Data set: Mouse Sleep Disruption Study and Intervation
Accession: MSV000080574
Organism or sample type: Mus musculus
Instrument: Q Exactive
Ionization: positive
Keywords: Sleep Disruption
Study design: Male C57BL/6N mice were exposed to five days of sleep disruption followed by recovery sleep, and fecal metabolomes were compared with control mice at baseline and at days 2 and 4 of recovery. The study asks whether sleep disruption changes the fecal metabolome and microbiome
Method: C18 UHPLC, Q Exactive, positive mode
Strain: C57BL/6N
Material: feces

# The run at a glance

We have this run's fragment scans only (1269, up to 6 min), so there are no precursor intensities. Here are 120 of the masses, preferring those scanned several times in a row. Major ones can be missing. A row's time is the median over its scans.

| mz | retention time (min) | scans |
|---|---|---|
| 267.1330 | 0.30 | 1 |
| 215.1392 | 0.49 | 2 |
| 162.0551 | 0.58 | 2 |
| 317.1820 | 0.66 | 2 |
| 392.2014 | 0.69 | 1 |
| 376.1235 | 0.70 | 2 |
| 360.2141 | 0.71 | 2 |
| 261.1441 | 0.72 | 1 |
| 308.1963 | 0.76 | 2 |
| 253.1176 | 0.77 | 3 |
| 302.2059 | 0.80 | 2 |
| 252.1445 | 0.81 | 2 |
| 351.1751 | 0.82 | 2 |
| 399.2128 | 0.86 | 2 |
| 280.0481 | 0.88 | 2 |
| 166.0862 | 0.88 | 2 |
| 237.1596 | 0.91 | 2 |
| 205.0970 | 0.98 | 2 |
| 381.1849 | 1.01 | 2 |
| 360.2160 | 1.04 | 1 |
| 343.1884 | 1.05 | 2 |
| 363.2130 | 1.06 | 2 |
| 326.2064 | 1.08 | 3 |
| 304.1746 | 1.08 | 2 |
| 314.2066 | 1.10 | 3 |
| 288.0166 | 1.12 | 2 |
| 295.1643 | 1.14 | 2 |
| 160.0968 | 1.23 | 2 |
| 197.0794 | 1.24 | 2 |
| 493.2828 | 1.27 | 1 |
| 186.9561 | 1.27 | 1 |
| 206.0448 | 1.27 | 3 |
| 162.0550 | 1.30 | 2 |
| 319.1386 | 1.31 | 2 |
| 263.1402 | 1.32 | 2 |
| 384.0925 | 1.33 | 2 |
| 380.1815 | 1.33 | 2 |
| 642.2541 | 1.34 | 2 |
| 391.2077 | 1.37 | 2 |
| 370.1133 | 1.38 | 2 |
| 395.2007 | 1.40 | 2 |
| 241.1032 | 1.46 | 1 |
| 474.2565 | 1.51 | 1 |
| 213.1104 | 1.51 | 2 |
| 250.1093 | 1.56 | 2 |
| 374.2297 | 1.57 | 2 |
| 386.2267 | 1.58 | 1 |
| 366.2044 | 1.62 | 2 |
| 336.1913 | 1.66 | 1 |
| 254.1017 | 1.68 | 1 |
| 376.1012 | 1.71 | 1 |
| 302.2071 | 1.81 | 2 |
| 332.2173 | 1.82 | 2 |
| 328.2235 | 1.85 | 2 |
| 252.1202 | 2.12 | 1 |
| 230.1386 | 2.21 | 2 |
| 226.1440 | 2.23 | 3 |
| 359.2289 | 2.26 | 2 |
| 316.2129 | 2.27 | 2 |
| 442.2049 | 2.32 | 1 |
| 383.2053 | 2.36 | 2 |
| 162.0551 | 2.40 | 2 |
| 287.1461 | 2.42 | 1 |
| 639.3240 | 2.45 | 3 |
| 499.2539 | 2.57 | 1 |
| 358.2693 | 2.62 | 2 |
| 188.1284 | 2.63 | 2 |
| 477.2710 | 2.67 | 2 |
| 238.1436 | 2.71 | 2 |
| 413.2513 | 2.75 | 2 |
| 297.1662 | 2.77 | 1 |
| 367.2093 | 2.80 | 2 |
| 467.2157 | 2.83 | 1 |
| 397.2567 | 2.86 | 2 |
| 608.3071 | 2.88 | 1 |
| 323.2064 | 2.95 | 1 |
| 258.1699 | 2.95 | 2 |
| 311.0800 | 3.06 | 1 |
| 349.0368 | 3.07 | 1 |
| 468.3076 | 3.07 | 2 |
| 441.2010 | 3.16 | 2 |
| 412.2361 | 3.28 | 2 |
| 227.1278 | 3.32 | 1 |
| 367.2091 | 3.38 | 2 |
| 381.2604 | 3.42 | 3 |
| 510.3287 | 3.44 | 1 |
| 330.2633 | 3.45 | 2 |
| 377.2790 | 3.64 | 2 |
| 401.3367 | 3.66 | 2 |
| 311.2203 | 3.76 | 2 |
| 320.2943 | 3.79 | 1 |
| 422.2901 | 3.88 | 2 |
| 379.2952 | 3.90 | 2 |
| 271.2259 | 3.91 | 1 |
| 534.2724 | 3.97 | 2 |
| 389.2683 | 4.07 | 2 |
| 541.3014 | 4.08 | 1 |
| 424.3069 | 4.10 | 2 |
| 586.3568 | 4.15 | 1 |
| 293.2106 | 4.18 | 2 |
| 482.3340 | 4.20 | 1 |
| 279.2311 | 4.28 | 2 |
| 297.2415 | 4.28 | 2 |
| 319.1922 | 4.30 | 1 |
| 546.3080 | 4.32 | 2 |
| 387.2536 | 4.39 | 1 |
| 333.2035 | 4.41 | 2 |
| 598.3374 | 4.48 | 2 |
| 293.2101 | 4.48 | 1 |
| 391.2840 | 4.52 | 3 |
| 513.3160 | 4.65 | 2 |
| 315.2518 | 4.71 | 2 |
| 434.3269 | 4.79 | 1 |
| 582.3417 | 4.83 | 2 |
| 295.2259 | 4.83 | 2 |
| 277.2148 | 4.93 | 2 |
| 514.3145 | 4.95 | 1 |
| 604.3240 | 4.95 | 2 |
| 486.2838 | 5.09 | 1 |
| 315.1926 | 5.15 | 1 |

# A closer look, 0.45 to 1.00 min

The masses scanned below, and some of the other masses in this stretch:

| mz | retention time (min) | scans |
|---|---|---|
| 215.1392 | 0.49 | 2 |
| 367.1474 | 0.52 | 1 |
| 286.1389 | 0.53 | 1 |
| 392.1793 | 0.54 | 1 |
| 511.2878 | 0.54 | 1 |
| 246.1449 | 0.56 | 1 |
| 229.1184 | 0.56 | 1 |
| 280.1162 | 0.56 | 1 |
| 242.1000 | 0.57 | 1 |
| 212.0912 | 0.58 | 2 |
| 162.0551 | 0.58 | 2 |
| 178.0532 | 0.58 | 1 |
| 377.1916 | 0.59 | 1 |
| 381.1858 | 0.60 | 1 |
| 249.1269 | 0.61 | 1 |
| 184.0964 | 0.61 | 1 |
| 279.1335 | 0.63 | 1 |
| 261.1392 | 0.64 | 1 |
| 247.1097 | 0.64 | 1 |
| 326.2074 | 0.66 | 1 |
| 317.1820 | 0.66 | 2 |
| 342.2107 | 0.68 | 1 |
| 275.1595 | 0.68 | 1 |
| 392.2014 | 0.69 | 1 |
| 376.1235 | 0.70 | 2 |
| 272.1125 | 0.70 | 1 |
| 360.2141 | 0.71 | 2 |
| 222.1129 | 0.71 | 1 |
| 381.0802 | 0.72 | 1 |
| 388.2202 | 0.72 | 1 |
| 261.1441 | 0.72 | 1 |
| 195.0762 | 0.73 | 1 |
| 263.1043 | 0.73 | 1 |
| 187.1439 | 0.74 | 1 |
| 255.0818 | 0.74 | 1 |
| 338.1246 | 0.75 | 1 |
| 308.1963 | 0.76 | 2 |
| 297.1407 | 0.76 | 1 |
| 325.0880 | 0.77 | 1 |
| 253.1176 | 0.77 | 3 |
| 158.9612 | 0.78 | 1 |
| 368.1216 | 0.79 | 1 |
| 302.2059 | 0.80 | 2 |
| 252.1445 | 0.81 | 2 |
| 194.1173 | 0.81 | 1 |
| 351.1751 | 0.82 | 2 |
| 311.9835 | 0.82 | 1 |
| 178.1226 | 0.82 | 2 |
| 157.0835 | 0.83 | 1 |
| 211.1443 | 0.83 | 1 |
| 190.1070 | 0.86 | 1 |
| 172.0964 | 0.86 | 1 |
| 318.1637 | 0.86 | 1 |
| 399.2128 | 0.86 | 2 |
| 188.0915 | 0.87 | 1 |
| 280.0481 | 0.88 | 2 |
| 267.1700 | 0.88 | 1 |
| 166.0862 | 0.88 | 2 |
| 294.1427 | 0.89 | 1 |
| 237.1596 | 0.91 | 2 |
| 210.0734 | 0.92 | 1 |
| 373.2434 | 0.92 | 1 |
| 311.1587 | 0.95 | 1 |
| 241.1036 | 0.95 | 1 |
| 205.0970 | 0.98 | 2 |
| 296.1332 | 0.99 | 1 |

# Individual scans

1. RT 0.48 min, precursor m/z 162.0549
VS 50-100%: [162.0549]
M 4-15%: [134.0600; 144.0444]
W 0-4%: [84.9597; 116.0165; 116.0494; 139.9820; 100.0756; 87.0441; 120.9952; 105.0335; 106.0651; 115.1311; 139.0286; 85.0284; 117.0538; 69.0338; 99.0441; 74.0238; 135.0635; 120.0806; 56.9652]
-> Fragments: 144.0444 C9H6NO+, 134.0600 C8H8NO+. C9H8NO2+; most likely C9H7NO2 as [M+H]+. No structure assigned. (p = 0.91).
Structure candidates for C9H7NO2 [M+H]+, most likely first:
- 0.06 4,6-Dihydroxyquinoline, O=c1cc[nH]c2ccc(O)cc12
- 0.05 Quinoline-4,8-diol, Oc1ccnc2c(O)cccc12
- 0.05 quinoline-2,6-diol, Oc1ccc2nc(O)ccc2c1
- 0.04 Jineol, Oc1cnc2c(O)cccc2c1
- 0.80 not listed

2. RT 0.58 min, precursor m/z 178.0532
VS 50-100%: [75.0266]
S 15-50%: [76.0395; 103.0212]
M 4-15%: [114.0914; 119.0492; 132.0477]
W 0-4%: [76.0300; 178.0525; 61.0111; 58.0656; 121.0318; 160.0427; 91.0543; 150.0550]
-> Assigned ions: 114.0914 C6H12NO+, 103.0212 C4H7OS+, 76.0395 C2H6NO2+, 75.0266 C3H7S+. The ion is C6H12NO3S+. (p = 1.00) Class: Carboxylic acids and derivatives.

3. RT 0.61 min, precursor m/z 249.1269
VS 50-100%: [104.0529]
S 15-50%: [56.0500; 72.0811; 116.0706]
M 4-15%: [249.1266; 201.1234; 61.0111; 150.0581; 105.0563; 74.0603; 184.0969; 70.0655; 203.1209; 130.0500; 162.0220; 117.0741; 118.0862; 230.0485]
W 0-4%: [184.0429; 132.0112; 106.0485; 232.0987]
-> Peaks explained: 201.1234 C9H17N2O3+, 116.0706 C5H10NO2+, 104.0529 C4H10NS+, 72.0811 C4H10N+, 61.0111 C2H5S+, 56.0500 C3H6N+. Level 3: C10H20N2O3S | [M+H]+ | met-val or isomer | CSCCC(N)C(=O)NC(C(=O)O)C(C)C. Compound class: Organic acids and derivatives > Carboxylic acids and derivatives.

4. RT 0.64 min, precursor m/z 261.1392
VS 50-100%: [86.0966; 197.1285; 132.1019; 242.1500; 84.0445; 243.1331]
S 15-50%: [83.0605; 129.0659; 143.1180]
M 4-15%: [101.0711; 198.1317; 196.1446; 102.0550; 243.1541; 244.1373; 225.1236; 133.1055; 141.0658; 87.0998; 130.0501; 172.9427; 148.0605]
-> By mass alone: 102.0550 C4H8NO2+, 101.0711 C4H9N2O+, 86.0966 C5H12N+, 84.0445 C4H6NO+, 83.0605 C4H7N2+. Commonly read as 86.0966 (leucine or isoleucine immonium), 84.0445 (glutamate or glutamine fragment), though other structures fit. Candidate ion formulas, none certain: C10H21N4O2S+, score 0.30. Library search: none.

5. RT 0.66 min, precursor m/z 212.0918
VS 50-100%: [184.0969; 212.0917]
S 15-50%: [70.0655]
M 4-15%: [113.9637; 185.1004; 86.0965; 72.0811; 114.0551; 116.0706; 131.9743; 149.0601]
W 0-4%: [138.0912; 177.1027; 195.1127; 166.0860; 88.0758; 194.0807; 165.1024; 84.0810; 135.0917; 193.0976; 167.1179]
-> Fragments: 184.0969 C9H14NO3+, 70.0655 C4H8N+. The ion is C10H14NO4+. (p = 1.00)

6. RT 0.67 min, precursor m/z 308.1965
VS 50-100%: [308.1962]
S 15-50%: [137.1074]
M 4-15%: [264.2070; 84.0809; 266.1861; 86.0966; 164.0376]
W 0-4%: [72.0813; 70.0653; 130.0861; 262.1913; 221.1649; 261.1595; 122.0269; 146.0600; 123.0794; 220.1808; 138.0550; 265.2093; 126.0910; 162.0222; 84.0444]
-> Peaks explained: 266.1861 C14H24N3O2+, 264.2070 C15H26N3O+, 137.1074 C8H13N2+, 84.0809 C5H10N+. The ion is C16H26N3O3+. (p = 0.99)

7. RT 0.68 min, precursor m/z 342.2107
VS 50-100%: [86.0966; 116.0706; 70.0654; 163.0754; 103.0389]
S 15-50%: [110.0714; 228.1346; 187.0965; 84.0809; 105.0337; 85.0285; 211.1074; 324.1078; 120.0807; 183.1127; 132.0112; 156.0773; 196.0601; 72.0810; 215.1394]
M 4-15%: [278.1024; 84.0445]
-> By mass alone: 116.0706 C5H10NO2+, 103.0389 C4H7O3+, 86.0966 C5H12N+, 84.0809 C5H10N+, 70.0654 C4H8N+. Commonly read as 86.0966 (leucine or isoleucine immonium), 84.0809 (lysine or pipecolate immonium), 70.0654 (proline immonium), though other structures fit. Candidate ion formulas, none certain: C14H32NO8+, score 0.10. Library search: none.

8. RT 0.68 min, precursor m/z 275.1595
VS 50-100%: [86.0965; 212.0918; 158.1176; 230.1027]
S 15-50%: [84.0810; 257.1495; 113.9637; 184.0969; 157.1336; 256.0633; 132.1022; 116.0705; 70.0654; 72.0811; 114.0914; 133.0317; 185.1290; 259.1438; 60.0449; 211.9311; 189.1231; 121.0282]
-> Mass differences fit H2O to 257.1495, C2H7N to 230.1027, C3H9NO2 to 184.0969, C8H13NO5 to 72.0811. Candidate ion formulas, none certain: C12H23N2O5+, score 0.87. Top candidate: [M+H]+ of C12H22N2O5. Assuming C12H23N2O5+: assigned ions: 230.1027 C10H16NO5+, 212.0918 C10H14NO4+, 158.1176 C8H16NO2+, 86.0965 C5H12N+. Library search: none.

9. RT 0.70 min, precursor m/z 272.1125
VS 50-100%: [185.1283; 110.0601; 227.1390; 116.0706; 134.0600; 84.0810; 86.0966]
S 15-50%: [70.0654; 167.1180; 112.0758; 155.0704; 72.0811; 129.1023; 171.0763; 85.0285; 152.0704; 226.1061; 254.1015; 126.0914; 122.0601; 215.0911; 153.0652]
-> Mass differences fit H2O to 254.1015, CH2O2 to 226.1061, C6H10O5 to 110.0601. Assigned ions: 116.0706 C5H10NO2+, 110.0601 C6H8NO+. Tentative composition C12H18NO6+. (p = 0.55)

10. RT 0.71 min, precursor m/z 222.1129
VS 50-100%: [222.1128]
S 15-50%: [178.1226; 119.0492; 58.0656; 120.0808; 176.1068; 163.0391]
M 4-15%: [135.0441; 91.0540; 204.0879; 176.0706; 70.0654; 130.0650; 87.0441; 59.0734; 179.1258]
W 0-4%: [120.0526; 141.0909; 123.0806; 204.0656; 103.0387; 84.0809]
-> Fragments: 178.1226 C11H16NO+, 119.0492 C8H7O+, 58.0656 C3H8N+. The ion is C12H16NO3+. (p = 1.00)

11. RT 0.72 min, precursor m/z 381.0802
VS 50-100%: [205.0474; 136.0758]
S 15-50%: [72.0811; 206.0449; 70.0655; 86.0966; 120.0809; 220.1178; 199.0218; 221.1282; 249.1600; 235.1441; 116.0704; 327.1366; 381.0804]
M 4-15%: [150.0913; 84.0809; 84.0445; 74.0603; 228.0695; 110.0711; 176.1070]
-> Mass differences fit C6H8O6 to 205.0474. By mass alone: 120.0809 C8H10N+, 116.0704 C5H10NO2+, 86.0966 C5H12N+, 72.0811 C4H10N+, 70.0655 C4H8N+. Commonly read as 120.0809 (phenylalanine immonium), 86.0966 (leucine or isoleucine immonium), 70.0655 (proline immonium), though other structures fit. Candidate ion formulas, none certain: C14H19N2NaO7P+, score 0.11. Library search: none.

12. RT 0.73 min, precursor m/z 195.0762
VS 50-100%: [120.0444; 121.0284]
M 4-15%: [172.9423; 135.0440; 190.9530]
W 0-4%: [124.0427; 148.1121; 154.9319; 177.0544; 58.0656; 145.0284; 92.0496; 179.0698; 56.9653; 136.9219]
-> Mass differences fit C2H5NO2 to 120.0444. Peaks explained: 135.0440 C8H7O2+, 121.0284 C7H5O2+, 120.0444 C7H6NO+. Tentatively 4-Aminohippuric acid, Nc1ccc(C(=O)NCC(=O)O)cc1 (C9H10N2O3, [M+H]+). (p = 0.58).
Structure candidates for C9H10N2O3 [M+H]+, most likely first:
- 0.58 4-Aminohippuric acid, Nc1ccc(C(=O)NCC(=O)O)cc1
- 0.42 not listed

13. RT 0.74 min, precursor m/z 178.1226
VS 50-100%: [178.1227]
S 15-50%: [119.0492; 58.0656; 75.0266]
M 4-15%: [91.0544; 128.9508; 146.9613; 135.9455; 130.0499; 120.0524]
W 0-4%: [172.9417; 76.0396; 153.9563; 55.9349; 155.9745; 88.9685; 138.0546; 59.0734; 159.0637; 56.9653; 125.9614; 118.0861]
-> Assigned ions: 119.0492 C8H7O+, 91.0544 C7H7+, 58.0656 C3H8N+. C11H16NO+; most likely C11H15NO as [M+H]+. No structure assigned. (p = 0.98)

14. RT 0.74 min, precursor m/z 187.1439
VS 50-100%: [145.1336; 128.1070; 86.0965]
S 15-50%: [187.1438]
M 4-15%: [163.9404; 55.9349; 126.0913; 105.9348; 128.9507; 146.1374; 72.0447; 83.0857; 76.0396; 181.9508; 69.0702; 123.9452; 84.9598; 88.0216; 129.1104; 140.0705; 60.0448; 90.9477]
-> [M+H]+ of C9H18N2O2. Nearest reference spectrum N-(5-acetamidopentyl)acetamide, CC(=O)NCCCCCNC(C)=O; the fit is partial, so an isomer is as likely. Belongs to Organic acids and derivatives / Carboxylic acids and derivatives.

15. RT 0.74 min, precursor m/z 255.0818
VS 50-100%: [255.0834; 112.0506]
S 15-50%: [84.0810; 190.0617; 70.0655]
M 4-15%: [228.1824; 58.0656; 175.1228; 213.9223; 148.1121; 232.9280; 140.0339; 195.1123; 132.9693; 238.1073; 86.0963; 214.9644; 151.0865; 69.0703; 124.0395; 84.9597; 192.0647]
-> By mass alone: 84.0810 C5H10N+, 70.0655 C4H8N+, 69.0703 C5H9+, 58.0656 C3H8N+. Commonly read as 84.0810 (lysine or pipecolate immonium), 70.0655 (proline immonium), though other structures fit. No confident formula. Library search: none.

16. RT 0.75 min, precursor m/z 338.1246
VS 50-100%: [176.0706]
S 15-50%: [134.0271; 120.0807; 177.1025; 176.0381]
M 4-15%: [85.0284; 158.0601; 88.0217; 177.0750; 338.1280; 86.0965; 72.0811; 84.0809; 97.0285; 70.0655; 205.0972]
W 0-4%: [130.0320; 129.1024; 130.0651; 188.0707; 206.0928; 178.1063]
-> Mass differences fit C6H10O5 to 176.0706, C6H12O6 to 158.0601. Tentative composition C16H20NO7+. The call may need more than this one scan. (p = 0.53).
Structure candidates for C16H19NO7 [M+H]+, most likely first:
- 0.12 1-DL-(Indole-3-acetyl)-myo-inositol, O=C(Cc1c[nH]c2ccccc12)OC1C(O)C(O)C(O)C(O)C1O
- 0.05 Iaa-glucose, O=C(Cc1c[nH]c2ccccc12)OC1OC(CO)C(O)C(O)C1O
- 0.83 not listed

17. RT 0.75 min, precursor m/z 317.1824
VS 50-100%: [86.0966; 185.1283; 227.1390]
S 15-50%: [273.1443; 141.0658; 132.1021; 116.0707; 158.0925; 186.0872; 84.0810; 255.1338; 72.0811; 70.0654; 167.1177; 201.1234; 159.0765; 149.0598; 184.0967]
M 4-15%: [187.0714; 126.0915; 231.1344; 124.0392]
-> Peaks explained: 185.1283 C9H17N2O2+, 86.0966 C5H12N+. C13H25N4O5+; most likely C13H24N4O5 as [M+H]+. No structure assigned. (p = 0.99)

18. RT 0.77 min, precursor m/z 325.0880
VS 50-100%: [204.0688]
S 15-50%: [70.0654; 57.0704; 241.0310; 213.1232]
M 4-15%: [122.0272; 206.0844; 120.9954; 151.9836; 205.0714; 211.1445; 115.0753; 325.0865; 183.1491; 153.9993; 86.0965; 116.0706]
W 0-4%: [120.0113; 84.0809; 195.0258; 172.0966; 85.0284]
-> Fragments: 204.0688 C8H14NO3S+, 70.0654 C4H8N+, 57.0704 C4H9+. C11H21N2O5S2+; most likely C11H20N2O5S2 as [M+H]+. No structure assigned. (p = 0.96). Class: Carboxylic acids and derivatives.
Structure candidates for C11H20N2O5S2 [M+H]+, most likely first:
- 0.22 CCCCC(=O)NC(CSSCC(N)C(=O)O)C(=O)O (in silico)
- 0.78 not listed

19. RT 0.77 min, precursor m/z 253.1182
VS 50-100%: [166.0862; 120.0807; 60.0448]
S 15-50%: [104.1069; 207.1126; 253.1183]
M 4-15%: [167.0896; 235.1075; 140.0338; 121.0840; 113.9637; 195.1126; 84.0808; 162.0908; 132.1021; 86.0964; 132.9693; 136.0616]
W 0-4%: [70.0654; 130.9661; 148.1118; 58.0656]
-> Fragment formulas: 166.0862 C9H12NO2+, 120.0807 C8H10N+. Level 3: C12H16N2O4 | [M+H]+ | Ser-phe or isomer | c1ccc(CC(NC(=O)C(N)CO)C(=O)O)cc1. Compound class: Organic acids and derivatives > Carboxylic acids and derivatives.

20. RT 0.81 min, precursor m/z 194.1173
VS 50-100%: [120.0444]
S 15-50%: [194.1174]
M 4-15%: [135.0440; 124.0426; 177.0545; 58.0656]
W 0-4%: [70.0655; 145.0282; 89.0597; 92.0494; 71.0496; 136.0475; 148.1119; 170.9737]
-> Peaks explained: 135.0440 C8H7O2+, 120.0444 C7H6NO+. C11H16NO2+; most likely C11H15NO2 as [M+H]+. No structure assigned. (p = 0.96). Class: Benzene and substituted derivatives.
Structure candidates for C11H15NO2 [M+H]+, most likely first:
- 0.23 Butyl anthranilate, CCCCOC(=O)c1ccccc1N
- 0.07 Isobutyl anthranilate, CC(C)COC(=O)c1ccccc1N
- 0.04 Butyl 4-aminobenzoate, CCCCOC(=O)c1ccc(N)cc1
- 0.66 not listed

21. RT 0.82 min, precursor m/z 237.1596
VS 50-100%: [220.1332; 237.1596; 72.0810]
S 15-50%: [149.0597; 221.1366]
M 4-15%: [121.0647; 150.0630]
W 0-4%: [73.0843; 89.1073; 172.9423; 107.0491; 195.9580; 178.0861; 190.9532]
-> The ion is C13H21N2O2+. (p = 1.00) Class: Benzene and substituted derivatives.

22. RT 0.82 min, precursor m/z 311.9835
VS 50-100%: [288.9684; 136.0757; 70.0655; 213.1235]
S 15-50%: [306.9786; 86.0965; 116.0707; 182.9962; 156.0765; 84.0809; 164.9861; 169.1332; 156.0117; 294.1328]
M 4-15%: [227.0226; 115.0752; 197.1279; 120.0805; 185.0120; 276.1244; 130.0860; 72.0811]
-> By mass alone: 86.0965 C5H12N+, 84.0809 C5H10N+, 72.0811 C4H10N+, 70.0655 C4H8N+. Commonly read as 86.0965 (leucine or isoleucine immonium), 84.0809 (lysine or pipecolate immonium), 70.0655 (proline immonium), though other structures fit. No confident formula. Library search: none.

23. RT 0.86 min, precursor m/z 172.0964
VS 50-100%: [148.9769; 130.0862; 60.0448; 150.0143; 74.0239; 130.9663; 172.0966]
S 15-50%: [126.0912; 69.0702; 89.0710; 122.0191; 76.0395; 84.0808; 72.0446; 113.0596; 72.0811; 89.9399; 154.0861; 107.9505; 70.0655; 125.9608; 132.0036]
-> Mass differences fit H2O to 154.0861, C2H2O to 130.0862, CH2O2 to 126.0912. Fragments: 130.0862 C6H12NO2+, 126.0912 C7H12NO+, 76.0395 C2H6NO2+, 74.0239 C2H4NO2+, 69.0702 C5H9+, 60.0448 C2H6NO+. Tentative composition C8H14NO3+. (p = 0.81)

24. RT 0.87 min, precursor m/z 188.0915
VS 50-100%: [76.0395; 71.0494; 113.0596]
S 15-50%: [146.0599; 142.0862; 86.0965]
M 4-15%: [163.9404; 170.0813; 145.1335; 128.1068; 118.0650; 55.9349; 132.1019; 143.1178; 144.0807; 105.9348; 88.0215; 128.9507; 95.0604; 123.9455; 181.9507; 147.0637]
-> C8H14NO4+; most likely C8H13NO4 as [M+H]+. No structure assigned. (p = 0.95).
Structure candidates for C8H13NO4 [M+H]+, most likely first:
- 0.21 CCCC(=O)CC(=O)NCC(=O)O (in silico)
- 0.79 not listed

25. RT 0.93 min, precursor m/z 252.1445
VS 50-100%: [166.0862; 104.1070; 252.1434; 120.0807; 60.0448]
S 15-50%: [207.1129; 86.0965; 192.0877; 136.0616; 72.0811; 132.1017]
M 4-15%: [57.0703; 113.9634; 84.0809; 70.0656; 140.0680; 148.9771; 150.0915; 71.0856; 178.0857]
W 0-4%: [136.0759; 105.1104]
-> Mass differences fit C6H12O6 to 72.0811. Candidate ion formulas, none certain: C10H22NO6+, score 0.54. Assuming C10H22NO6+: assigned product ions: 192.0877 C7H14NO5+, 166.0862 C9H12NO2+, 150.0915 C9H12NO+, 57.0703 C4H9+. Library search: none.

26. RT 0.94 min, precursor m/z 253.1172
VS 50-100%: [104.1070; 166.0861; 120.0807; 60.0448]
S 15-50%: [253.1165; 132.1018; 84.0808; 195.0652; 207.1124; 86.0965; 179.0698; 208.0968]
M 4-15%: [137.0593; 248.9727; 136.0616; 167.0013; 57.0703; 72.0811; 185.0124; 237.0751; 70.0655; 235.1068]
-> Mass differences fit CH3NO to 208.0968, CH2O2 to 207.1124. Assigned ions: 195.0652 C10H11O4+, 166.0861 C9H12NO2+, 132.1018 C6H14NO2+, 120.0807 C8H10N+, 84.0808 C5H10N+, 60.0448 C2H6NO+. The ion is C12H17N2O4+. (p = 1.00) Class: Carboxylic acids and derivatives.

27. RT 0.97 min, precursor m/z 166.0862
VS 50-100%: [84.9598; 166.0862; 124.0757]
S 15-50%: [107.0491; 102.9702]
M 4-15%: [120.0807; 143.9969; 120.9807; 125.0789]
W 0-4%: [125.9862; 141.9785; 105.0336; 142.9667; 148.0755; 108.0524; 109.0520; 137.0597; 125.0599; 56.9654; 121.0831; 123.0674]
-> Mass differences fit C2H2O to 124.0757, CH2O2 to 120.0807. Assigned ions: 124.0757 C7H10NO+, 120.0807 C8H10N+, 107.0491 C7H7O+. The ion is C9H12NO2+. May be an in-source fragment.

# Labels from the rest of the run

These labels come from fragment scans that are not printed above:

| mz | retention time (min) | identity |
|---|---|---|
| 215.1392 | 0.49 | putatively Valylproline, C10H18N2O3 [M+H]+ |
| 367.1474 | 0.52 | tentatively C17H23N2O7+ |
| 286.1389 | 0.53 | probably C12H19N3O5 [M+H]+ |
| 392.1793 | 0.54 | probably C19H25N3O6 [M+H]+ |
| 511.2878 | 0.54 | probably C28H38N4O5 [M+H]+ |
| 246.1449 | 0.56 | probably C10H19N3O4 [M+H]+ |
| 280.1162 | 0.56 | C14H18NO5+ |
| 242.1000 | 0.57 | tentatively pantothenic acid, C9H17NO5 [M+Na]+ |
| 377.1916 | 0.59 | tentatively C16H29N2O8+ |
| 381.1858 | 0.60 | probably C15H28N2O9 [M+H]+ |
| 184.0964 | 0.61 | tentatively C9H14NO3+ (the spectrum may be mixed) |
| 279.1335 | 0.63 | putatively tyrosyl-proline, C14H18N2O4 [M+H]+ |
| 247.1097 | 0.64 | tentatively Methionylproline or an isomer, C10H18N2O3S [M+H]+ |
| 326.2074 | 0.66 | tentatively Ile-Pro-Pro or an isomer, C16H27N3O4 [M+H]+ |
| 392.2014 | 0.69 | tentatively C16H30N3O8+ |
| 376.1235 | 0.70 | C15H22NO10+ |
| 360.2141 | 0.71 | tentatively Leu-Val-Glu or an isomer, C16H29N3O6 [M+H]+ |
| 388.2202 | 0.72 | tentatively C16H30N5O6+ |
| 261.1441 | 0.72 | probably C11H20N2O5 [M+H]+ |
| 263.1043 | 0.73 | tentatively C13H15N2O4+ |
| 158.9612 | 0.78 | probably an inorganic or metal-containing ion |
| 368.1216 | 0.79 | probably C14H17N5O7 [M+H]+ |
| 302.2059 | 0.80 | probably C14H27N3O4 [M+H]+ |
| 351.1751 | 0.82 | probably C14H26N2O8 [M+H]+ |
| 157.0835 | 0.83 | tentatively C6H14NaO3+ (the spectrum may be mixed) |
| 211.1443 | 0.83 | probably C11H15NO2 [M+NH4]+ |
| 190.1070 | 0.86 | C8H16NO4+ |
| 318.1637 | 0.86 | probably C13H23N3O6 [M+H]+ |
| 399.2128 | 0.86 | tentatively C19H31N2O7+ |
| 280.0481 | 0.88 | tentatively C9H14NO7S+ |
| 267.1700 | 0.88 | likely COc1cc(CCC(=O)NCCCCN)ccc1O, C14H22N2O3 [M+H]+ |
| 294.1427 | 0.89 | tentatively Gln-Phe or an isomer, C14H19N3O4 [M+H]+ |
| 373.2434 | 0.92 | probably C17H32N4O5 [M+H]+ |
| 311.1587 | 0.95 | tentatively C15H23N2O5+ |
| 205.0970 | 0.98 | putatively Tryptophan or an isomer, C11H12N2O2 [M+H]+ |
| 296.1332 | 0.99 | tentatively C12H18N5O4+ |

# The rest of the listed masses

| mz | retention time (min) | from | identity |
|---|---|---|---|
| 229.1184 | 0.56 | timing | probably [M+H-NH3]+ of the molecule that gives 246.1449 (C10H19N3O4) |
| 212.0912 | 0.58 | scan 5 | C10H14NO4+ |
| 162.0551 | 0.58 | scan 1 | probably C9H7NO2 [M+H]+ |
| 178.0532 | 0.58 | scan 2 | C6H12NO3S+ |
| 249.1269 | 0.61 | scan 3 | tentatively met-val or an isomer, C10H20N2O3S [M+H]+ |
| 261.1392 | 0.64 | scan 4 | unknown |
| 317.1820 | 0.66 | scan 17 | probably C13H24N4O5 [M+H]+ |
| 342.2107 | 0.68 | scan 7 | unknown |
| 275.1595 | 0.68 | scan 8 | unknown |
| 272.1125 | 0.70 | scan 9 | tentatively C12H18NO6+ |
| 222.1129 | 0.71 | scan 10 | C12H16NO3+ |
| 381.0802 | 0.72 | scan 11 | unknown |
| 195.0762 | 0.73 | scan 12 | tentatively 4-Aminohippuric acid, C9H10N2O3 [M+H]+ |
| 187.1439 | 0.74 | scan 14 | tentatively N-(5-acetamidopentyl)acetamide or an isomer, C9H18N2O2 [M+H]+ |
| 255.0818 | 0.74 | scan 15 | unknown |
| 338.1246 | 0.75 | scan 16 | tentatively C16H20NO7+ |
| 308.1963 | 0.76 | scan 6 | C16H26N3O3+ |
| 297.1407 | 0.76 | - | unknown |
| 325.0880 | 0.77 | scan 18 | probably C11H20N2O5S2 [M+H]+ |
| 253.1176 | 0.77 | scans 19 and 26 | tentatively Ser-phe or an isomer, C12H16N2O4 [M+H]+ |
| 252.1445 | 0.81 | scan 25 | unknown |
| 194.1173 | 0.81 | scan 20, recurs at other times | probably C11H15NO2 [M+H]+ (perhaps background, or a peak's tail) |
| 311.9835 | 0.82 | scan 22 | unknown |
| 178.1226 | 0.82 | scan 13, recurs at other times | probably C11H15NO [M+H]+ (perhaps background, or a peak's tail) |
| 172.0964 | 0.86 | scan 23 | tentatively C8H14NO3+ |
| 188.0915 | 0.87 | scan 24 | probably C8H13NO4 [M+H]+ |
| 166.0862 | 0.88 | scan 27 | probably C9H12NO2+ |
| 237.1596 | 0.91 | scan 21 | C13H21N2O2+ |
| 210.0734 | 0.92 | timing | probably [M+Na]+ of the molecule that gives 188.0915 (C8H13NO4) |
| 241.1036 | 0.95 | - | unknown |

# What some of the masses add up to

- At 0.56 min, 2 masses probably come from one molecule, C10H19N3O4: 246.1449 [M+H]+ and 229.1184 [M+H-NH3]+.
- At 0.87 min, 2 masses probably come from one molecule, C8H13NO4: 188.0915 [M+H]+ and 210.0734 [M+Na]+.